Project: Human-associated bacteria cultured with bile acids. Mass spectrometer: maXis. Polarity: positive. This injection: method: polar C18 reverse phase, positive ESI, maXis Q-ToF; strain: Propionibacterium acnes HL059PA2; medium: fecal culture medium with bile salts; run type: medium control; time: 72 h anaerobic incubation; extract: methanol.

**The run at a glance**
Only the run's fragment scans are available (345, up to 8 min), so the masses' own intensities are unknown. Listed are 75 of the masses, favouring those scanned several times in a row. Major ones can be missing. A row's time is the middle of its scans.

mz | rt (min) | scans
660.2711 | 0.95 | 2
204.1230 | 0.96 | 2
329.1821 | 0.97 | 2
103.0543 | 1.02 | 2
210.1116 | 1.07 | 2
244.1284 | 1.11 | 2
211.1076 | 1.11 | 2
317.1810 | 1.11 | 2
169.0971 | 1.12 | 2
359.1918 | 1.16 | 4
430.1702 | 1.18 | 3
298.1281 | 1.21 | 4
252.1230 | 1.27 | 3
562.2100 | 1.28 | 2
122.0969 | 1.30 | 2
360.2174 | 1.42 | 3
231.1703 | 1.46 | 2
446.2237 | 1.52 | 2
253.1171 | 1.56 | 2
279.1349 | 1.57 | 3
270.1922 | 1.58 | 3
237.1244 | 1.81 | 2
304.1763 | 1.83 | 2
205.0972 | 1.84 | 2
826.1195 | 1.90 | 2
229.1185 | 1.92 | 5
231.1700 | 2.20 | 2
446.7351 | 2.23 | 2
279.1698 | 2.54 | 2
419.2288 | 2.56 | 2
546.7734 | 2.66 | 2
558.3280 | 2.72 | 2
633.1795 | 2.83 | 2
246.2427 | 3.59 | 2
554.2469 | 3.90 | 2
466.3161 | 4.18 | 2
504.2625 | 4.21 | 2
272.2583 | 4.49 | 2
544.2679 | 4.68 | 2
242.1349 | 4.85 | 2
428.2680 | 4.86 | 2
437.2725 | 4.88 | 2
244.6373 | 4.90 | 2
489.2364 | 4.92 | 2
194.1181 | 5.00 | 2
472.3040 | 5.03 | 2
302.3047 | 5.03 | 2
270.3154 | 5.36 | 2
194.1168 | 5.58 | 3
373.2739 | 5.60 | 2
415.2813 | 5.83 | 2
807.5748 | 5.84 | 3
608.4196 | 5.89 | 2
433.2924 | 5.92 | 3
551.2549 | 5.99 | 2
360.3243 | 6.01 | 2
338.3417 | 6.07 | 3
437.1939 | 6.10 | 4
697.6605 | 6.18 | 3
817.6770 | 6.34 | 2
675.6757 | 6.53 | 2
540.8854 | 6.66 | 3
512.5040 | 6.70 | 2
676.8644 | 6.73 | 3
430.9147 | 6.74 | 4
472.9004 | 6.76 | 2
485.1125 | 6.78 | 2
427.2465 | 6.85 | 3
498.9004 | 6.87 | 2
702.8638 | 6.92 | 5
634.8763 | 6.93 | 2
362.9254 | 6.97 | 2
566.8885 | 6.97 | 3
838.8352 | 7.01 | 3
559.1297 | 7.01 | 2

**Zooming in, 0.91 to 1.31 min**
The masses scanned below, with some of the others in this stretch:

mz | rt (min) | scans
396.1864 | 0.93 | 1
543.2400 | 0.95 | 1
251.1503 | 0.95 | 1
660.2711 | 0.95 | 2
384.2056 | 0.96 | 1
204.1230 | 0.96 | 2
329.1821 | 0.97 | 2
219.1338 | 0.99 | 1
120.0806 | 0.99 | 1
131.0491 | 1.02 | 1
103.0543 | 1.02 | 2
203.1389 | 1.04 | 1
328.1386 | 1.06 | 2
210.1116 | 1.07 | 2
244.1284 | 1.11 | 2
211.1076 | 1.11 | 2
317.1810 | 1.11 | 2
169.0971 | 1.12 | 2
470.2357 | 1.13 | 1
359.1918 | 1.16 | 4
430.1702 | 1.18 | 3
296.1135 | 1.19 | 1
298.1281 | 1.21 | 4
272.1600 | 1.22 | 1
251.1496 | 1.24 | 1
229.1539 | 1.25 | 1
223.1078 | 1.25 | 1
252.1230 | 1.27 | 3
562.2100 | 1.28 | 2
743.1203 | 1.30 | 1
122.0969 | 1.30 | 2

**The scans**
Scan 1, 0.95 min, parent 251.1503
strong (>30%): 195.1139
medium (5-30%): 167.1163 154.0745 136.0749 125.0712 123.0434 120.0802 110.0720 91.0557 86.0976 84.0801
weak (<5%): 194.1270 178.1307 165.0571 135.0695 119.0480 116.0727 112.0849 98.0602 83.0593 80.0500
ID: Ion C12H19N4O2+, likely [M+H]+ of C12H18N4O2; structure open. (p = 0.80). Class: Carboxylic acids and derivatives. This scan alone may not settle the call.
Possible structures for C12H18N4O2 [M+H]+ (probability): Cyclo(histidyl-leucyl), CC(C)CC1NC(=O)C(Cc2cnc[nH]2)NC1=O 30% | none of these 70%
Fragment ions: 84.0801 = C5H10N+ (loss of C7H9N3O2) | 98.0602 = C5H8NO+ (loss of C7H11N3O) | 110.0720 = C5H8N3+ (loss of C7H11NO2) | 120.0802 = C8H10N+ (loss of C4H9N3O2) | 123.0434 = C7H7O2+ (loss of C5H12N4) | 125.0712 = C6H9N2O+ (loss of C6H10N2O) | 136.0749 = C8H10NO+ (loss of C4H9N3O) | 195.1139 = C10H15N2O2+ (loss of C2H4N2)

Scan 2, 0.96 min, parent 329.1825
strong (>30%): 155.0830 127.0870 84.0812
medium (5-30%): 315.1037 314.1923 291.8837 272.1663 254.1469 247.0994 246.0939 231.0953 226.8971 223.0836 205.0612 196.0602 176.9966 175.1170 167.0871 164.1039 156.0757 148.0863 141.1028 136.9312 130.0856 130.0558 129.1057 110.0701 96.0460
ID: Best ion formula, uncertain: C14H25N4O5+.

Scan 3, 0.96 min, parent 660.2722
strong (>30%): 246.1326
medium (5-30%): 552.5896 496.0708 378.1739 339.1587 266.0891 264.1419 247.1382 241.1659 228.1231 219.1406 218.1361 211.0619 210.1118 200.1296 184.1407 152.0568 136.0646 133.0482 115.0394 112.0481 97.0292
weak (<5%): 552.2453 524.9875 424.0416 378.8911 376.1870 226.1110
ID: Small ions: 115.0394 C5H7O3+, 97.0292 C5H5O2+. No confident formula. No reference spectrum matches.

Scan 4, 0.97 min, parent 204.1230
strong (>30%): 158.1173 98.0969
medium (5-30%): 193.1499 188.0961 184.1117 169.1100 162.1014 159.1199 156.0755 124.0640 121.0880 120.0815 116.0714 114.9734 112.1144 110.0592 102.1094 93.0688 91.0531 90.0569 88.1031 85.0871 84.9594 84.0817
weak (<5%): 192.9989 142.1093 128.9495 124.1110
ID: Composition C9H18NO4+; not identified further. (p = 0.98). Class: Carboxylic acids and derivatives. This scan alone may not settle the call.
Fragment ions: 84.0817 = C5H10N+ (loss of C4H8O4) | 98.0969 = C6H12N+ (loss of C3H6O4) | 110.0592 = C6H8NO+ | 116.0714 = C5H10NO2+ (loss of C4H8O2) | 120.0815 = C8H10N+ | 158.1173 = C8H16NO2+ (loss of CH2O2)

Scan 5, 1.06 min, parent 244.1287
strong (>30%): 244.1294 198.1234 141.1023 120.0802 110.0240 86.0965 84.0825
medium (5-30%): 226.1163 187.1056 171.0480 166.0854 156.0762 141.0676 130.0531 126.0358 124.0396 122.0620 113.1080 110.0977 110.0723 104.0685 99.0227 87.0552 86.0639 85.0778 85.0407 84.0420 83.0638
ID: Composition C10H18N3O4+; not identified further. This scan alone may not settle the call. (p = 0.92).
Fragment ions: 86.0965 = C5H12N+ (loss of C5H6N2O4) | 87.0552 = C3H7N2O+ (loss of C7H11NO3) | 110.0240 = C5H4NO2+ (loss of C5H14N2O2) | 113.1080 = C6H13N2+ (loss of C4H5NO4) | 120.0802 = C8H10N+ (loss of C2H8N2O4) | 124.0396 = C6H6NO2+ (loss of C4H12N2O2) | 130.0531 = C8H6N2+• | 141.1023 = C7H13N2O+ (loss of C3H5NO3) | 156.0762 = C6H10N3O2+ (loss of C4H8O2) | 166.0854 = C9H12NO2+ (loss of CH6N2O2) | 198.1234 = C9H16N3O2+ (loss of CH2O2) | 244.1294 = C10H18N3O4+ (precursor)

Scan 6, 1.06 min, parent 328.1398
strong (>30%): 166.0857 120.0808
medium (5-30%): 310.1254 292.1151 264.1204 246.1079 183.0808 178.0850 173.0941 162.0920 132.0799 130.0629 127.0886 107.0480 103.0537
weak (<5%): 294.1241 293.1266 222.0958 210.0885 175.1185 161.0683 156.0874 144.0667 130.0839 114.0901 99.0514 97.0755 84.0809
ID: Best ion formula, uncertain: C15H22NO7+. (p = 0.66).
Fragment ions: 103.0537 = C8H7+ | 120.0808 = C8H10N+ | 132.0799 = C9H10N+ (loss of C6H12O7) | 162.0920 = C10H12NO+ (loss of C5H10O6) | 166.0857 = C9H12NO2+ (loss of C6H10O5) | 183.0808 = C13H11O+

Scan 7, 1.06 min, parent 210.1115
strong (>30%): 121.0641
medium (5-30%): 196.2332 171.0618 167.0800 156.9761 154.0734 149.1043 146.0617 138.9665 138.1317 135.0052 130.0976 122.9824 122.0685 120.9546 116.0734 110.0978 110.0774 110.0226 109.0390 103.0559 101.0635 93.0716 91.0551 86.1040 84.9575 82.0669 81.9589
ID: Best ion formula, uncertain: C11H16NO3+. Much of the strong signal is not assigned to this ion.

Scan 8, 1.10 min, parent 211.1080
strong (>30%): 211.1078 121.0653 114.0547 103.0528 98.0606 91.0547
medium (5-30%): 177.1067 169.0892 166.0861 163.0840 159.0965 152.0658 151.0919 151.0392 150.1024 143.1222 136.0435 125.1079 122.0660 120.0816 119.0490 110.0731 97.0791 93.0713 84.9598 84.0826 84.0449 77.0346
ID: Best ion formula, uncertain: C10H15N2O3+. (p = 0.76).
Fragment ions: 84.0449 = C4H6NO+ (loss of C6H9NO2) | 91.0547 = C7H7+ (loss of C3H8N2O3) | 98.0606 = C5H8NO+ (loss of C5H7NO2) | 114.0547 = C5H8NO2+ (loss of C5H7NO) | 119.0490 = C8H7O+ (loss of C2H8N2O2) | 120.0816 = C8H10N+ (loss of C2H5NO3) | 121.0653 = C8H9O+ (loss of C2H6N2O2) | 125.1079 = C7H13N2+ (loss of C3H2O3) | 151.0392 = C8H7O3+ (loss of C2H8N2) | 166.0861 = C9H12NO2+ (loss of CH3NO) | 211.1078 = C10H15N2O3+ (precursor)

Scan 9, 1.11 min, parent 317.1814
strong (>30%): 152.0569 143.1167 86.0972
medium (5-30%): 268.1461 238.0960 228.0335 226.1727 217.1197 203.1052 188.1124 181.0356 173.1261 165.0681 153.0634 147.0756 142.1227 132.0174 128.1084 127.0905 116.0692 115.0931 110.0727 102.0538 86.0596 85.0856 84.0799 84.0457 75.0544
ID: Ion C13H25N4O5+, likely [M+H]+ of C13H24N4O5; structure open. This scan alone may not settle the call. (p = 0.90).
Possible structures for C13H24N4O5 [M+H]+ (probability): Gly-Leu-Gln, CC(C)CC(NC(=O)CN)C(=O)NC(CCC(N)=O)C(=O)O 14% | Gly-Ile-Gln, CCC(C)C(NC(=O)CN)C(=O)NC(CCC(N)=O)C(=O)O 10% | none of these 76%
Fragment ions: 75.0544 = C2H7N2O+ | 84.0799 = C5H10N+ | 86.0596 = C4H8NO+ | 86.0972 = C5H12N+ | 142.1227 = C8H16NO+ (loss of C5H9N3O4) | 147.0756 = C5H11N2O3+ (loss of C8H14N2O2) | 217.1197 = C12H15N3O+•

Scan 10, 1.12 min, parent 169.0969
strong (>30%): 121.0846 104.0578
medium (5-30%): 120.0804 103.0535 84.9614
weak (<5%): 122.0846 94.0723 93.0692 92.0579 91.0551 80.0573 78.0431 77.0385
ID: Best ion formula, uncertain: C8H13N2O2+. Much of the strong signal is not assigned to this ion.

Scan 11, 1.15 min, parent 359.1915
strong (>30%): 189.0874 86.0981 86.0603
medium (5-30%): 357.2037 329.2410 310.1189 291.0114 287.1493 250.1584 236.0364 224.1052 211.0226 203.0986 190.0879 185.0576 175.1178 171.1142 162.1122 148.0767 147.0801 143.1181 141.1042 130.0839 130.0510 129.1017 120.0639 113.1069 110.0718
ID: Ion C15H27N4O6+, likely [M+H]+ of C15H26N4O6; structure open. (p = 0.91). Class: Carboxylic acids and derivatives. This scan alone may not settle the call.
Possible structures for C15H26N4O6 [M+H]+ (probability): CC(C)CC(NC(=O)CN)C(=O)N1CC(O)CC1C(=O)NCC(=O)O (in silico) 9% | CCC(C)C(NC(=O)CN)C(=O)N1CC(O)CC1C(=O)NCC(=O)O (in silico) 4% | none of these 87%
Fragment ions: 86.0603 = C4H8NO+ | 110.0718 = C5H8N3+ | 113.1069 = C6H13N2+ | 129.1017 = C6H13N2O+ | 143.1181 = C7H15N2O+ | 147.0801 = C10H11O+ | 148.0767 = C9H10NO+ | 162.1122 = C7H16NO3+ (loss of C8H11N3O3) | 189.0874 = C7H13N2O4+ (loss of C8H14N2O2)

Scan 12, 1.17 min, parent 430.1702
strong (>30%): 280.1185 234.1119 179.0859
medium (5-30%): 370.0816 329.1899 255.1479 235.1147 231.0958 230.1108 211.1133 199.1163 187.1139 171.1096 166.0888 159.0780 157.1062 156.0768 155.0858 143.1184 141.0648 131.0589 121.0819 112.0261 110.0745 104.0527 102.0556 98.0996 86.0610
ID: Best ion formula, uncertain: C19H28NO10+. This scan alone may not settle the call.

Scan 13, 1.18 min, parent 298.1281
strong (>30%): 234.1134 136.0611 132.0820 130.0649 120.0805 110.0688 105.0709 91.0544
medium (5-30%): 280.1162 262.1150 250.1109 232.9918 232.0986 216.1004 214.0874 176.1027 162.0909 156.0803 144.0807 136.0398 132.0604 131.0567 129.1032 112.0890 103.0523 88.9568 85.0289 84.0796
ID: Ion C14H20NO6+, likely [M+H]+ of C14H19NO6; structure open. (p = 0.89).
Possible structures for C14H19NO6 [M+H]+ (probability): O=C(O)C(Cc1ccccc1)NCC(=O)C(O)C(O)CO 22% | O=C(O)C(Cc1ccccc1)NCC1(O)OCC(O)C1O 10% | O=CC(NC(Cc1ccccc1)C(=O)O)C(O)C(O)CO (in silico) 3% | none of these 65%
Fragment ions: 85.0289 = C4H5O2+ | 91.0544 = C7H7+ | 120.0805 = C8H10N+ (loss of C6H10O6) | 130.0649 = C9H8N+ (loss of C5H12O6) | 136.0398 = C7H6NO2+ (loss of C7H14O4) | 136.0611 = C4H10NO4+ (loss of C10H10O2) | 144.0807 = C10H10N+ (loss of C4H10O6) | 156.0803 = C11H10N+ | 162.0909 = C10H12NO+ (loss of C4H8O5) | 214.0874 = C13H12NO2+ | 234.1134 = C13H16NO3+ (loss of CH2O2 + H2O) | 280.1162 = C14H18NO5+ (loss of H2O)

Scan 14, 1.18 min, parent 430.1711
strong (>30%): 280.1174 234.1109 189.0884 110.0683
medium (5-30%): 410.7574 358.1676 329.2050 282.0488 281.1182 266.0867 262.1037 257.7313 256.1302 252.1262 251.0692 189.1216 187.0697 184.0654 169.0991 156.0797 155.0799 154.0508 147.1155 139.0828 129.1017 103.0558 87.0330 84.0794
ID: Best ion formula, uncertain: C19H28NO10+. This scan alone may not settle the call.

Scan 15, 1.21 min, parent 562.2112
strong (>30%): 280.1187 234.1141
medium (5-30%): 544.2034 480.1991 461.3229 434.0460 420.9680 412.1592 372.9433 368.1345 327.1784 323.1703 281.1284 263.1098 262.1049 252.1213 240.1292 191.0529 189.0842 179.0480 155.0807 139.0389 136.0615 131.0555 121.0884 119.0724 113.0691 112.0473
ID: Best ion formula, uncertain: C24H36NO14+. This scan alone may not settle the call. (p = 0.58).
Fragment ions: 139.0389 = C7H7O3+ | 179.0480 = C13H7O+ | 280.1187 = C14H18NO5+ | 323.1703 = C14H27O8+ | 327.1784 = C17H27O6+ | 368.1345 = C17H22NO8+ (loss of C7H14O6) | 412.1592 = C19H26NO9+ (loss of C5H10O5) | 544.2034 = C24H34NO13+ (loss of H2O)

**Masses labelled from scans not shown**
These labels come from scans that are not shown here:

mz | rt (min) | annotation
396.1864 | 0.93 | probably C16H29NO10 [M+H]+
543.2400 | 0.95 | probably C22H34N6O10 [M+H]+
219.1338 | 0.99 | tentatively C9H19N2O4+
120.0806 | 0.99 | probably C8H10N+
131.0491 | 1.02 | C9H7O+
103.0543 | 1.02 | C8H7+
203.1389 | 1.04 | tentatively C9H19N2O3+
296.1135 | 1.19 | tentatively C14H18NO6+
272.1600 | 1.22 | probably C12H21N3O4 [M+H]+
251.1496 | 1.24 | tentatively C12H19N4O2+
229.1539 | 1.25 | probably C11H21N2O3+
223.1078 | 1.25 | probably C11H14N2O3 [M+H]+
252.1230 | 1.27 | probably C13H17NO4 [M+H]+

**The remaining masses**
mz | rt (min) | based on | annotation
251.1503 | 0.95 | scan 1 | probably C12H18N4O2 [M+H]+
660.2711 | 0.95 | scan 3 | unknown
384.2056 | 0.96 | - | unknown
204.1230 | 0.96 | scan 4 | probably C9H18NO4+
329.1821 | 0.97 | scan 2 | tentatively C14H25N4O5+
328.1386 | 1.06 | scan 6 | tentatively C15H22NO7+
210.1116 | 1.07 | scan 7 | tentatively C11H16NO3+ (the spectrum may be mixed)
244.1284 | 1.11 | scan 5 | probably C10H18N3O4+
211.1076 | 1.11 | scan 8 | tentatively C10H15N2O3+
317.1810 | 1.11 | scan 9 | probably C13H24N4O5 [M+H]+
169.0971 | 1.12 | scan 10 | tentatively C8H13N2O2+ (the spectrum may be mixed)
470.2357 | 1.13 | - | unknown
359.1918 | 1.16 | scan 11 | probably C15H26N4O6 [M+H]+
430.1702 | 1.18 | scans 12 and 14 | tentatively C19H28NO10+
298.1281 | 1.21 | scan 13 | probably C14H19NO6 [M+H]+
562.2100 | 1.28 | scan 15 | tentatively C24H36NO14+
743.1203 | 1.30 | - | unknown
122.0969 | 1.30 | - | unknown